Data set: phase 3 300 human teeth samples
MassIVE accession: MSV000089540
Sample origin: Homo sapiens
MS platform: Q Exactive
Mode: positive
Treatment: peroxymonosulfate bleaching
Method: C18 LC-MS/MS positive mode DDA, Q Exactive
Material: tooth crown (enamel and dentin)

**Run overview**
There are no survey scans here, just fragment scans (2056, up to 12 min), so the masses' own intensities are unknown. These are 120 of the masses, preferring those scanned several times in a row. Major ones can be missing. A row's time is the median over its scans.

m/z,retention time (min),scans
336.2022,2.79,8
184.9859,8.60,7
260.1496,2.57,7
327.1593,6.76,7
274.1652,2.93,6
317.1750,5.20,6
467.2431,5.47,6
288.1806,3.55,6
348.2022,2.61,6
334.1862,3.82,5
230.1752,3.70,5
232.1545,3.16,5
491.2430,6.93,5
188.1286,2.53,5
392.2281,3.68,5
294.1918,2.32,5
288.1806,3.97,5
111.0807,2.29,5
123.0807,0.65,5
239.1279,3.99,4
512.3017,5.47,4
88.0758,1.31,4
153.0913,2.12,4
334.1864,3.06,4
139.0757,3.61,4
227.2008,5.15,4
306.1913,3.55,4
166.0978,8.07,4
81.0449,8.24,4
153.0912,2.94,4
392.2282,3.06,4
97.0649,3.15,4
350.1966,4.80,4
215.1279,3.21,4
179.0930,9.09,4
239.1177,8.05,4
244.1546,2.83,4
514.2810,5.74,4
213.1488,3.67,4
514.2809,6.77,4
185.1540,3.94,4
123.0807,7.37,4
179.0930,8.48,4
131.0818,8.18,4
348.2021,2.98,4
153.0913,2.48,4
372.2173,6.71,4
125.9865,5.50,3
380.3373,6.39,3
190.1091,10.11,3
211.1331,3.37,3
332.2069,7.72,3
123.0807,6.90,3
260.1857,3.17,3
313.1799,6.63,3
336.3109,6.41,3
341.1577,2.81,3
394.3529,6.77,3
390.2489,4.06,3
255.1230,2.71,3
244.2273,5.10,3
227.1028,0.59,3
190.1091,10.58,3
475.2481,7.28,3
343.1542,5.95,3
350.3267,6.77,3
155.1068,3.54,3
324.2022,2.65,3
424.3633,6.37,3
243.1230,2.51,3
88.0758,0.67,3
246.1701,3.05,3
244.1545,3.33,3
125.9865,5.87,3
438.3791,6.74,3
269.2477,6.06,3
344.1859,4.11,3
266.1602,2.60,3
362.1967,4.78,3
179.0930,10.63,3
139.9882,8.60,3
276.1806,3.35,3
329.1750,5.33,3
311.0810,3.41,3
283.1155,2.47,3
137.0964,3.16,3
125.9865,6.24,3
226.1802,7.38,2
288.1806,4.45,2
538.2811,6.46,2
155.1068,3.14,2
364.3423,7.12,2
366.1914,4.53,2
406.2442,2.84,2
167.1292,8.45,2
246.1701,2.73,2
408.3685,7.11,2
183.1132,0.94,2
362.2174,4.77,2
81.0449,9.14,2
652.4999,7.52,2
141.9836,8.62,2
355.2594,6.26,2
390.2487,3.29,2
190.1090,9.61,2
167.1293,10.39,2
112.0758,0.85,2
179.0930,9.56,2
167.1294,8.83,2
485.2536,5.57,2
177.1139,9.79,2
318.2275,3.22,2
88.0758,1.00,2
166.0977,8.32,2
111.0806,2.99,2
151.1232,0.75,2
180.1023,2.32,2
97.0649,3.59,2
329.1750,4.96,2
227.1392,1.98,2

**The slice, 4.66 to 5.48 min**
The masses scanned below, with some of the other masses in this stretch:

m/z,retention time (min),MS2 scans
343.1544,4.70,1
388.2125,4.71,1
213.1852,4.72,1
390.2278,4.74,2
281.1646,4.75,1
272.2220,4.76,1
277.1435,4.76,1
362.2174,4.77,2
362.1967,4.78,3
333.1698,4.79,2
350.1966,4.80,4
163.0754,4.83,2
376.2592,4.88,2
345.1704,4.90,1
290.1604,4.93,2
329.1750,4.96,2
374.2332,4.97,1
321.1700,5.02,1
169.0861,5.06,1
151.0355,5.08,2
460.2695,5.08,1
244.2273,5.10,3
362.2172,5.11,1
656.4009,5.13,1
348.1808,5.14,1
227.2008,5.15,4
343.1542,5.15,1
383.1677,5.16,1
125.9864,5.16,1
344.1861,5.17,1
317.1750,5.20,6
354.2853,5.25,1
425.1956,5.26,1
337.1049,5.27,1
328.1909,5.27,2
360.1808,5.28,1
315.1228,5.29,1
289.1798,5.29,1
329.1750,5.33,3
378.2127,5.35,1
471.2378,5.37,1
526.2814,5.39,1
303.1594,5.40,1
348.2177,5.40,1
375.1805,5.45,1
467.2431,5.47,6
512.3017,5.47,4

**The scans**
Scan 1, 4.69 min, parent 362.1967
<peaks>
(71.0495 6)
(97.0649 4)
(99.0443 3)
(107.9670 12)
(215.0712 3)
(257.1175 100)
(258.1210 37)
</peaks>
Ion C20H28NO5+, likely [M+NH4]+ of C20H24O5; structure open.
Peak assignments: 71.0495 C4H7O+; 257.1175 C16H17O3+
Chance of each structure for C20H24O5 [M+NH4]+: 10% CC(C)=CCC(OC(=O)C(C)C)c1coc(-c2cc(O)ccc2O)c1; 90% none of these

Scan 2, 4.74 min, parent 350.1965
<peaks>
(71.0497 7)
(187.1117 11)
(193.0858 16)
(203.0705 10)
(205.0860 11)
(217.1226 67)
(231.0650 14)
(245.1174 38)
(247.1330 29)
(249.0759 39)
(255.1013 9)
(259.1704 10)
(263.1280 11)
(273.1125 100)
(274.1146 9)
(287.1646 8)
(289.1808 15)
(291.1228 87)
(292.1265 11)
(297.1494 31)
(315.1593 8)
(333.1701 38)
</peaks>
Ion C19H28NO5+, likely [M+NH4]+ of C19H24O5; structure open.
Peak assignments: 71.0497 C4H7O+; 187.1117 C13H15O+; 193.0858 C11H13O3+; 203.0705 C12H11O3+; 205.0860 C12H13O3+; 217.1226 C14H17O2+; 245.1174 C15H17O3+; 247.1330 C15H19O3+; 249.0759 C13H13O5+; 255.1013 C16H15O3+; 259.1704 C17H23O2+ (C2H5NO3 lost); 263.1280 C15H19O4+ (C4H9NO lost); 273.1125 C16H17O4+; 287.1646 C18H23O3+ (CH5NO2 lost); 289.1808 C18H25O3+ (CH3NO2 lost); 291.1228 C16H19O5+ (C3H9N lost); 297.1494 C19H21O3+ (2 H2O + NH3 lost); 315.1593 C19H23O4+ (H2O + NH3 lost); 333.1701 C19H25O5+ (NH3 lost)

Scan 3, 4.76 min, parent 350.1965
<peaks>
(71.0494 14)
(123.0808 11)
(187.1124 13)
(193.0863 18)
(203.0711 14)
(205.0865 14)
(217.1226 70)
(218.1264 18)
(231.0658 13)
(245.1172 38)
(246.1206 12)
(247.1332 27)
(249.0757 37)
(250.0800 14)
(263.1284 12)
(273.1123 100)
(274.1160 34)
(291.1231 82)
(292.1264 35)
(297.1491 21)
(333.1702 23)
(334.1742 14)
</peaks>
Ion C19H28NO5+, likely [M+NH4]+ of C19H24O5; structure open.
Peak assignments: 71.0494 C4H7O+; 187.1124 C13H15O+; 193.0863 C11H13O3+; 203.0711 C12H11O3+; 205.0865 C12H13O3+; 217.1226 C14H17O2+; 245.1172 C15H17O3+; 247.1332 C15H19O3+; 249.0757 C13H13O5+; 263.1284 C15H19O4+ (C4H9NO lost); 273.1123 C16H17O4+; 291.1231 C16H19O5+ (C3H9N lost); 297.1491 C19H21O3+ (2 H2O + NH3 lost); 333.1702 C19H25O5+ (NH3 lost)

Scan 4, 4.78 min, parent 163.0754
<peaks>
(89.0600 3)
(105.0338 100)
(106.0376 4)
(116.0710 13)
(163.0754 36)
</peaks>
Composition C10H11O2+; not identified further.
Peak assignments: 105.0338 C7H5O+ (C3H6O lost); 163.0754 C10H11O2+ precursor
Chance of each structure for C10H10O2 [M+H]+: 48% Benzoylacetone, CC(=O)CC(=O)c1ccccc1; 10% Allyl benzoate, C=CCOC(=O)c1ccccc1; 42% none of these

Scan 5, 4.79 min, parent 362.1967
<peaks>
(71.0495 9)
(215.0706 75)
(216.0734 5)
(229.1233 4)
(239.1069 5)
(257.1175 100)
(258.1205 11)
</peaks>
Tentative composition C20H28NO5+.
Peak assignments: 71.0495 C4H7O+; 215.0706 C13H11O3+; 229.1233 C15H17O2+; 257.1175 C16H17O3+

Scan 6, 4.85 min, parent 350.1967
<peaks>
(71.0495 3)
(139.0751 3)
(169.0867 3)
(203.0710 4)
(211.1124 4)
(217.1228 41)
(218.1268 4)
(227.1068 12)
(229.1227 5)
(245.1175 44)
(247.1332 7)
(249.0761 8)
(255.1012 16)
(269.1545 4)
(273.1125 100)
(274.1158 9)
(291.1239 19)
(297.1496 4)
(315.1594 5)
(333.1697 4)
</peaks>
Composition C19H28NO5+; not identified further.
Peak assignments: 217.1228 C14H17O2+; 229.1227 C15H17O2+; 245.1175 C15H17O3+; 247.1332 C15H19O3+; 249.0761 C13H13O5+; 255.1012 C16H15O3+; 269.1545 C18H21O2+; 273.1125 C16H17O4+; 291.1239 C16H19O5+ (C3H9N lost); 315.1594 C19H23O4+ (H2O + NH3 lost)

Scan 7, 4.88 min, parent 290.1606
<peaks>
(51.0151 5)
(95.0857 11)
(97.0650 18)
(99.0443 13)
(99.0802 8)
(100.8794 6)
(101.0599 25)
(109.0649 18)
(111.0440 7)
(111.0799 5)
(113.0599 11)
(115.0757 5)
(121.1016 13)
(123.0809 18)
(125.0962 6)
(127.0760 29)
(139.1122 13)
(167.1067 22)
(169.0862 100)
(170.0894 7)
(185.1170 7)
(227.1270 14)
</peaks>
Ion C13H24NO6+, likely [M+NH4]+ of C13H20O6; structure open.
Peak assignments: 95.0857 C7H11+; 97.0650 C6H9O+; 99.0443 C5H7O2+; 99.0802 C6H11O+; 101.0599 C5H9O2+; 109.0649 C7H9O+; 111.0440 C6H7O2+; 111.0799 C7H11O+; 113.0599 C6H9O2+; 115.0757 C6H11O2+; 121.1016 C9H13+; 125.0962 C8H13O+; 127.0760 C7H11O2+; 139.1122 C9H15O+; 167.1067 C10H15O2+; 169.0862 C9H13O3+; 185.1170 C10H17O3+

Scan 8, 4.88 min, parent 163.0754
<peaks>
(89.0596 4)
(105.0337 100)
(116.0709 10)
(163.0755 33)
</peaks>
Ion C10H11O2+, likely [M+H]+ of C10H10O2; structure open.
Peak assignments: 105.0337 C7H5O+ (C3H6O lost); 163.0755 C10H11O2+ precursor
Chance of each structure for C10H10O2 [M+H]+: 25% Allyl benzoate, C=CCOC(=O)c1ccccc1; 12% 1-hexa-1,3,5-triynoxybutan-2-ol, C#CC#CC#COCC(O)CC; 6% Benzoylacetone, CC(=O)CC(=O)c1ccccc1; 57% none of these

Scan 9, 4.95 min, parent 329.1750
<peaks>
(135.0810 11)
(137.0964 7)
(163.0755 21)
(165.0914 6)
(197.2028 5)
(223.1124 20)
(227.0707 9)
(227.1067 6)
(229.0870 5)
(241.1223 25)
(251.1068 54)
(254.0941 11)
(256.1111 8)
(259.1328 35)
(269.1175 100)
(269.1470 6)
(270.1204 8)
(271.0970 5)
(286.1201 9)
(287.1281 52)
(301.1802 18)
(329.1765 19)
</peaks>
Composition C20H25O4+; not identified further.
Peak assignments: 135.0810 C9H11O+; 137.0964 C9H13O+; 163.0755 C10H11O2+; 165.0914 C10H13O2+; 223.1124 C16H15O+; 227.0707 C14H11O3+; 227.1067 C15H15O2+; 229.0870 C14H13O3+; 241.1223 C16H17O2+ (C4H8O2 lost); 251.1068 C17H15O2+; 254.0941 C16H14O3+•; 259.1328 C16H19O3+ (C4H6O lost); 269.1175 C17H17O3+ (C3H8O lost); 271.0970 C16H15O4+ (C4H10 lost); 287.1281 C17H19O4+ (C3H6 lost); 301.1802 C19H25O3+ (CO lost); 329.1765 C20H25O4+ precursor

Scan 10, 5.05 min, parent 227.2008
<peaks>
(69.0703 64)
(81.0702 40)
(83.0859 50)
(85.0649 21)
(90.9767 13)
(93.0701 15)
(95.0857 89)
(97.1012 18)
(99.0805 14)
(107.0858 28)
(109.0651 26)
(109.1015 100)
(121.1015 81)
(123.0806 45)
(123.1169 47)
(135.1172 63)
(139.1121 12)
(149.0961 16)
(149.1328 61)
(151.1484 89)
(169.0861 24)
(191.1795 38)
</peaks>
Composition C14H27O2+; not identified further.
Peak assignments: 69.0703 C5H9+; 81.0702 C6H9+; 83.0859 C6H11+; 85.0649 C5H9O+; 93.0701 C7H9+; 95.0857 C7H11+; 97.1012 C7H13+; 99.0805 C6H11O+; 107.0858 C8H11+; 109.0651 C7H9O+; 109.1015 C8H13+; 121.1015 C9H13+; 123.1169 C9H15+; 139.1121 C9H15O+ (C5H12O lost); 149.1328 C11H17+; 151.1484 C11H19+ (C3H8O2 lost); 191.1795 C14H23+ (2 H2O lost)

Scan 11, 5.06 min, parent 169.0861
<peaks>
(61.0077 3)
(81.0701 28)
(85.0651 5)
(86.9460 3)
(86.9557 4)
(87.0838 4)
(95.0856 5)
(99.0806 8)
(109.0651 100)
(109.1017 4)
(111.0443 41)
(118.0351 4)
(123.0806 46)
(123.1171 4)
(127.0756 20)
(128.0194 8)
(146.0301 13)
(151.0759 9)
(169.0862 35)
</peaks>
Composition C9H13O3+; not identified further.
Peak assignments: 81.0701 C6H9+ (C3H4O3 lost); 85.0651 C5H9O+ (C4H4O2 lost); 95.0856 C7H11+ (C2H2O3 lost); 99.0806 C6H11O+ (C3H2O2 lost); 109.0651 C7H9O+ (C2H4O2 lost); 111.0443 C6H7O2+ (C3H6O lost); 127.0756 C7H11O2+ (C2H2O lost); 151.0759 C9H11O2+ (H2O lost); 169.0862 C9H13O3+ precursor

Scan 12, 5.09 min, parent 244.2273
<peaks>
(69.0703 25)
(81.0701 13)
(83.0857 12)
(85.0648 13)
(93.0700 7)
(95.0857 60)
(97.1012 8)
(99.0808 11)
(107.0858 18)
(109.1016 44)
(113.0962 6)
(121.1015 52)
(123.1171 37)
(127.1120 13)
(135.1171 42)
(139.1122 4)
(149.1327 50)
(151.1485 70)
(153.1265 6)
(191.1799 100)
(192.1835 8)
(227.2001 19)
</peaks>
Composition C14H30NO2+; not identified further.
Peak assignments: 69.0703 C5H9+; 81.0701 C6H9+; 83.0857 C6H11+; 85.0648 C5H9O+; 93.0700 C7H9+; 95.0857 C7H11+; 97.1012 C7H13+; 99.0808 C6H11O+; 107.0858 C8H11+; 109.1016 C8H13+; 113.0962 C7H13O+; 121.1015 C9H13+; 123.1171 C9H15+; 127.1120 C8H15O+; 149.1327 C11H17+; 151.1485 C11H19+; 191.1799 C14H23+ (2 H2O + NH3 lost); 227.2001 C14H27O2+ (NH3 lost)

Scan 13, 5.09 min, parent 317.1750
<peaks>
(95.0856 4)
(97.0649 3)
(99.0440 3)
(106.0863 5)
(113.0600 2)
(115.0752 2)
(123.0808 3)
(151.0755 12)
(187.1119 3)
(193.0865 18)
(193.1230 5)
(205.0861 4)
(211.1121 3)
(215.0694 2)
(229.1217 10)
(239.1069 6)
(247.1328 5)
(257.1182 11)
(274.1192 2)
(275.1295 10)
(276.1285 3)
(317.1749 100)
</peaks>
Ion C19H25O4+, likely [M+H]+ of C19H24O4; structure open.
Peak assignments: 95.0856 C7H11+; 97.0649 C6H9O+; 99.0440 C5H7O2+; 113.0600 C6H9O2+; 115.0752 C6H11O2+; 151.0755 C9H11O2+; 187.1119 C13H15O+; 193.0865 C11H13O3+; 193.1230 C12H17O2+; 205.0861 C12H13O3+; 211.1121 C15H15O+; 239.1069 C16H15O2+; 247.1328 C15H19O3+ (C4H6O lost); 257.1182 C16H17O3+ (C3H8O lost); 317.1749 C19H25O4+ precursor

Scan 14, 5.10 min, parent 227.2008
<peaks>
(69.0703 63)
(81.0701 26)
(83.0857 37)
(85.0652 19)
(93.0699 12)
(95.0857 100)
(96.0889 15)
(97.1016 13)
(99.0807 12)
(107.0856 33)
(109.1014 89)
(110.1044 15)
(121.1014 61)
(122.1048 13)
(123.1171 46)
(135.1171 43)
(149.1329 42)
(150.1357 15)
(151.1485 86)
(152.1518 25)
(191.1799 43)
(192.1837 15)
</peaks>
Ion C14H27O2+, likely [M+H]+ of C14H26O2; structure open.
Peak assignments: 69.0703 C5H9+; 81.0701 C6H9+; 83.0857 C6H11+; 85.0652 C5H9O+; 93.0699 C7H9+; 95.0857 C7H11+; 97.1016 C7H13+; 99.0807 C6H11O+; 107.0856 C8H11+; 109.1014 C8H13+; 121.1014 C9H13+; 123.1171 C9H15+; 149.1329 C11H17+; 151.1485 C11H19+ (C3H8O2 lost); 191.1799 C14H23+ (2 H2O lost)

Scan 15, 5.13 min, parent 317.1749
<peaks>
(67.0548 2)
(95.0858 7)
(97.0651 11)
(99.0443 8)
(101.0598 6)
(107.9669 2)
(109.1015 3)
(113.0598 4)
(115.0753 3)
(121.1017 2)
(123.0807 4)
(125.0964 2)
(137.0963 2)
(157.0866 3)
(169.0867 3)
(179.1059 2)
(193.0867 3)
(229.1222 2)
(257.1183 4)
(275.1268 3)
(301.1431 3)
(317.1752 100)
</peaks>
Ion C19H25O4+, likely [M+H]+ of C19H24O4; structure open.
Peak assignments: 67.0548 C5H7+; 95.0858 C7H11+; 97.0651 C6H9O+; 99.0443 C5H7O2+; 101.0598 C5H9O2+; 109.1015 C8H13+; 113.0598 C6H9O2+; 115.0753 C6H11O2+; 121.1017 C9H13+; 125.0964 C8H13O+; 137.0963 C9H13O+; 157.0866 C8H13O3+; 169.0867 C9H13O3+; 193.0867 C11H13O3+; 229.1222 C15H17O2+ (C4H8O2 lost); 257.1183 C16H17O3+ (C3H8O lost); 301.1431 C18H21O4+ (CH4 lost); 317.1752 C19H25O4+ precursor

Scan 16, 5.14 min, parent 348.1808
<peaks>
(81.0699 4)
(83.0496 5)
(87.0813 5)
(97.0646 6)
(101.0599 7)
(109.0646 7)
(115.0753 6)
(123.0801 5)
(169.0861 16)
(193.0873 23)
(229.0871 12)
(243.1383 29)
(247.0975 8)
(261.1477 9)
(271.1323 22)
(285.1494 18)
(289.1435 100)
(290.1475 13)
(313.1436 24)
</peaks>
Ion C19H26NO5+, likely [M+NH4]+ of C19H22O5; structure open.
Peak assignments: 81.0699 C6H9+; 83.0496 C5H7O+; 87.0813 C5H11O+; 97.0646 C6H9O+; 101.0599 C5H9O2+; 109.0646 C7H9O+; 115.0753 C6H11O2+; 169.0861 C9H13O3+; 229.0871 C14H13O3+; 243.1383 C16H19O2+; 247.0975 C14H15O4+; 285.1494 C18H21O3+ (CH5NO2 lost); 289.1435 C17H21O4+ (C2H5NO lost); 313.1436 C19H21O4+ (H2O + NH3 lost)

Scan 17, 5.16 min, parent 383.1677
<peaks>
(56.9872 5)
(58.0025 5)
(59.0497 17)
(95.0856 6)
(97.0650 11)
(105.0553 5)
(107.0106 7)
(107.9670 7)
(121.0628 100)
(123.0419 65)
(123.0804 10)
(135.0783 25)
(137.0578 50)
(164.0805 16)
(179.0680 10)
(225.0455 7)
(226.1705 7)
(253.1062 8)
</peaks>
Ion C17H28NaO8+, likely [M+Na]+ of C17H28O8; structure open. This scan alone may not settle the call.
Peak assignments: 59.0497 C3H7O+; 95.0856 C7H11+; 97.0650 C6H9O+; 105.0553 C4H9O3+; 107.0106 C4H4NaO2+; 121.0628 C6H10NaO+; 123.0419 C5H8NaO2+; 135.0783 C7H12NaO+; 137.0578 C6H10NaO2+; 179.0680 C8H12NaO3+

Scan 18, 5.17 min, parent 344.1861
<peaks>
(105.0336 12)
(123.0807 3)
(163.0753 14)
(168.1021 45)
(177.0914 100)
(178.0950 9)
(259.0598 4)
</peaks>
Tentative composition C20H26NO4+.
Peak assignments: 105.0336 C7H5O+; 163.0753 C10H11O2+; 168.1021 C9H14NO2+; 177.0914 C11H13O2+

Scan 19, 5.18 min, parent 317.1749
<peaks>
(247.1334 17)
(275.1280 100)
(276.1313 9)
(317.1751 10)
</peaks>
Tentative composition C19H25O4+.
Peak assignments: 247.1334 C15H19O3+ (C4H6O lost); 275.1280 C16H19O4+ (C3H6 lost); 317.1751 C19H25O4+ precursor

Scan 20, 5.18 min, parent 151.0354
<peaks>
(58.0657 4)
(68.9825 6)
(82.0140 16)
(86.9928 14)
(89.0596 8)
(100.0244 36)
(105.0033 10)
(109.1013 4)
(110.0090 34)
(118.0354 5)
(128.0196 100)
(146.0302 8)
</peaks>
Reads as magnesium adduct ion (MgC5H7N2O2+).

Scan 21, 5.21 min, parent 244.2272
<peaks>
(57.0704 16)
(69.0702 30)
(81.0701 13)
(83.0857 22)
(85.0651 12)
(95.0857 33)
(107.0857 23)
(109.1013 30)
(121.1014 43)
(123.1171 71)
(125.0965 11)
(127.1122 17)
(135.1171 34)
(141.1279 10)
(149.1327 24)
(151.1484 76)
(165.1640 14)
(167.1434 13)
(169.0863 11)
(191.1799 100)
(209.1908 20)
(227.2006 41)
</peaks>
Comes out with scan 14, and together they fit one molecule, C14H26O2, as [M+H]+ there and [M+NH4]+ here. The ion is then C14H30NO2+.
Peak assignments: 57.0704 C4H9+; 69.0702 C5H9+; 81.0701 C6H9+; 83.0857 C6H11+; 85.0651 C5H9O+; 95.0857 C7H11+; 107.0857 C8H11+; 109.1013 C8H13+; 121.1014 C9H13+; 123.1171 C9H15+; 125.0965 C8H13O+; 127.1122 C8H15O+; 141.1279 C9H17O+; 149.1327 C11H17+; 151.1484 C11H19+; 165.1640 C12H21+; 167.1434 C11H19O+; 191.1799 C14H23+ (2 H2O + NH3 lost); 209.1908 C14H25O+ (H2O + NH3 lost); 227.2006 C14H27O2+ (NH3 lost)

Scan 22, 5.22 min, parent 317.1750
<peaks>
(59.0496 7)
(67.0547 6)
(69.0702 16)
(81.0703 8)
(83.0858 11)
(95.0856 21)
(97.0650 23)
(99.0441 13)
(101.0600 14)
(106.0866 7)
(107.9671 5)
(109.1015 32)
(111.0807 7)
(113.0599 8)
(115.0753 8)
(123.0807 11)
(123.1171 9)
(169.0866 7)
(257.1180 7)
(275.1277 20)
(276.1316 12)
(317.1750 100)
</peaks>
Ion C19H25O4+, likely [M+H]+ of C19H24O4; structure open.
Peak assignments: 59.0496 C3H7O+; 67.0547 C5H7+; 69.0702 C5H9+; 81.0703 C6H9+; 83.0858 C6H11+; 95.0856 C7H11+; 97.0650 C6H9O+; 99.0441 C5H7O2+; 101.0600 C5H9O2+; 109.1015 C8H13+; 111.0807 C7H11O+; 113.0599 C6H9O2+; 115.0753 C6H11O2+; 123.1171 C9H15+; 169.0866 C9H13O3+; 257.1180 C16H17O3+ (C3H8O lost); 275.1277 C16H19O4+ (C3H6 lost); 317.1750 C19H25O4+ precursor

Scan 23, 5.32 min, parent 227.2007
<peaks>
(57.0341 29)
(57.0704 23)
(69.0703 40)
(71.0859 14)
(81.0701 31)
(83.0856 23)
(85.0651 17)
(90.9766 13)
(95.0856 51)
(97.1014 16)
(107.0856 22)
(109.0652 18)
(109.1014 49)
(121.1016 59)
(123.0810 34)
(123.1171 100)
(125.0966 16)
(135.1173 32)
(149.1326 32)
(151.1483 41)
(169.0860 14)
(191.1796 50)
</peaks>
Ion C14H27O2+, likely [M+H]+ of C14H26O2; structure open.
Peak assignments: 57.0341 C3H5O+; 57.0704 C4H9+; 69.0703 C5H9+; 71.0859 C5H11+; 81.0701 C6H9+; 83.0856 C6H11+; 85.0651 C5H9O+; 95.0856 C7H11+; 97.1014 C7H13+; 107.0856 C8H11+; 109.0652 C7H9O+; 109.1014 C8H13+; 121.1016 C9H13+; 123.1171 C9H15+; 125.0966 C8H13O+; 149.1326 C11H17+; 151.1483 C11H19+ (C3H8O2 lost); 191.1796 C14H23+ (2 H2O lost)

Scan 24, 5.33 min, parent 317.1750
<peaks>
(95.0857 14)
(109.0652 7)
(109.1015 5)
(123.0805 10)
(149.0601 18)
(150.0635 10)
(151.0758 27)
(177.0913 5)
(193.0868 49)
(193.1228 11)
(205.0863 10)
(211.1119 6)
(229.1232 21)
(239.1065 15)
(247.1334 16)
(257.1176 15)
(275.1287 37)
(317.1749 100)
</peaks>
Ion C19H25O4+, likely [M+H]+ of C19H24O4; structure open.
Peak assignments: 95.0857 C7H11+; 109.0652 C7H9O+; 109.1015 C8H13+; 149.0601 C9H9O2+; 151.0758 C9H11O2+; 177.0913 C11H13O2+; 193.0868 C11H13O3+; 193.1228 C12H17O2+; 205.0863 C12H13O3+; 211.1119 C15H15O+; 229.1232 C15H17O2+ (C4H8O2 lost); 239.1065 C16H15O2+; 247.1334 C15H19O3+ (C4H6O lost); 257.1176 C16H17O3+ (C3H8O lost); 275.1287 C16H19O4+ (C3H6 lost); 317.1749 C19H25O4+ precursor

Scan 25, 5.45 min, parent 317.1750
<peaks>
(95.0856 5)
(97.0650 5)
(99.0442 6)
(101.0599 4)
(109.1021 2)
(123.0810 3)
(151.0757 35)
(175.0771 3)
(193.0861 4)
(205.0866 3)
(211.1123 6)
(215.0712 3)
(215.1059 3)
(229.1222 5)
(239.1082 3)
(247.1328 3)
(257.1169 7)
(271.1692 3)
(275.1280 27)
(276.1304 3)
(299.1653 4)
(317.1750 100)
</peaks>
Ion C19H25O4+, likely [M+H]+ of C19H24O4; structure open.
Peak assignments: 95.0856 C7H11+; 97.0650 C6H9O+; 99.0442 C5H7O2+; 101.0599 C5H9O2+; 109.1021 C8H13+; 151.0757 C9H11O2+; 193.0861 C11H13O3+; 205.0866 C12H13O3+; 211.1123 C15H15O+; 215.0712 C13H11O3+; 229.1222 C15H17O2+ (C4H8O2 lost); 247.1328 C15H19O3+ (C4H6O lost); 257.1169 C16H17O3+ (C3H8O lost); 271.1692 C18H23O2+ (CH2O2 lost); 275.1280 C16H19O4+ (C3H6 lost); 299.1653 C19H23O3+ (H2O lost); 317.1750 C19H25O4+ precursor

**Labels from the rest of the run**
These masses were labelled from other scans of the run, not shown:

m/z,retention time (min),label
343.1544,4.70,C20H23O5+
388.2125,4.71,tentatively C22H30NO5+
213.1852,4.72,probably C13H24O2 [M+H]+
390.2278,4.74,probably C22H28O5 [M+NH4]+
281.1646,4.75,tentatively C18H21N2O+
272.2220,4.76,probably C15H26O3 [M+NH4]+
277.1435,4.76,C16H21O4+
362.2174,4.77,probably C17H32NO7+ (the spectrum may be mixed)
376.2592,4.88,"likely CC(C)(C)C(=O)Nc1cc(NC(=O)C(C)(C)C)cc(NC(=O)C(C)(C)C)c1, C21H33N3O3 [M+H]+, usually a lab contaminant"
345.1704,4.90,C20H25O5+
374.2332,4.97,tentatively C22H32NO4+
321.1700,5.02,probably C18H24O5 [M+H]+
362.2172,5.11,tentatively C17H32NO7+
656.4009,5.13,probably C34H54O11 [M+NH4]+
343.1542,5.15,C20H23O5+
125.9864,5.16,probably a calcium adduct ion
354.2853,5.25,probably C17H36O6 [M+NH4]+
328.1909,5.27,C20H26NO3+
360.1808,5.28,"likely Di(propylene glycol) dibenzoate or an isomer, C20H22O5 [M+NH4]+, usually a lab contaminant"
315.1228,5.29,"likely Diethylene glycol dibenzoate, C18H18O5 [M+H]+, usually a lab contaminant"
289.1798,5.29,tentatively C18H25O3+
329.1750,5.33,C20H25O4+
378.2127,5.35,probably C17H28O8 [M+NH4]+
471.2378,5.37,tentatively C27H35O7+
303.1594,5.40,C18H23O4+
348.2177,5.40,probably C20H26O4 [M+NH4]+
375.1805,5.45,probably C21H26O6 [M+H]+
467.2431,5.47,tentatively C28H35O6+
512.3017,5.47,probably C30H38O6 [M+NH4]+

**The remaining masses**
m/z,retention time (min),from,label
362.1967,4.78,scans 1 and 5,probably C20H24O5 [M+NH4]+
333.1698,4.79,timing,probably [M+H]+ of the molecule that gives 350.1966 (C19H24O5)
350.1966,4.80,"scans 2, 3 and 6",probably C19H24O5 [M+NH4]+
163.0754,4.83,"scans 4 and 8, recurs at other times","probably C10H10O2 [M+H]+ (perhaps background, or a peak's tail)"
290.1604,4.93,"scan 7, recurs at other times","probably C13H20O6 [M+NH4]+ (perhaps background, or a peak's tail)"
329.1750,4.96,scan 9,C20H25O4+
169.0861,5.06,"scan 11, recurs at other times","C9H13O3+ (perhaps background, or a peak's tail)"
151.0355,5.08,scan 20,probably a magnesium adduct ion
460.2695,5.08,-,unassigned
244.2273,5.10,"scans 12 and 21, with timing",probably [M+NH4]+ of the molecule that gives 227.2008 (C14H26O2)
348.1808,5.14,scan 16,probably C19H22O5 [M+NH4]+
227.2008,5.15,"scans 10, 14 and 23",probably C14H26O2 [M+H]+
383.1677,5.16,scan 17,probably C17H28O8 [M+Na]+
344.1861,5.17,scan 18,tentatively C20H26NO4+
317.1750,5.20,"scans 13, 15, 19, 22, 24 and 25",probably C19H24O4 [M+H]+
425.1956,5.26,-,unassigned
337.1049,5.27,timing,"probably [M+Na]+ of the molecule that gives 315.1228 (likely Diethylene glycol dibenzoate), usually a lab contaminant"
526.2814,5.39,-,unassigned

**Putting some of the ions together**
- At 4.80 min, 2 masses probably come from one molecule, C19H24O5: 350.1966 [M+NH4]+ and 333.1698 [M+H]+.
- At 5.15 min, 2 masses probably come from one molecule, C14H26O2: 227.2008 [M+H]+ and 244.2273 [M+NH4]+.
- At 5.29 min, 2 masses probably come from one molecule, likely Diethylene glycol dibenzoate (C18H18O5), usually a lab contaminant: 315.1228 [M+H]+ and 337.1049 [M+Na]+.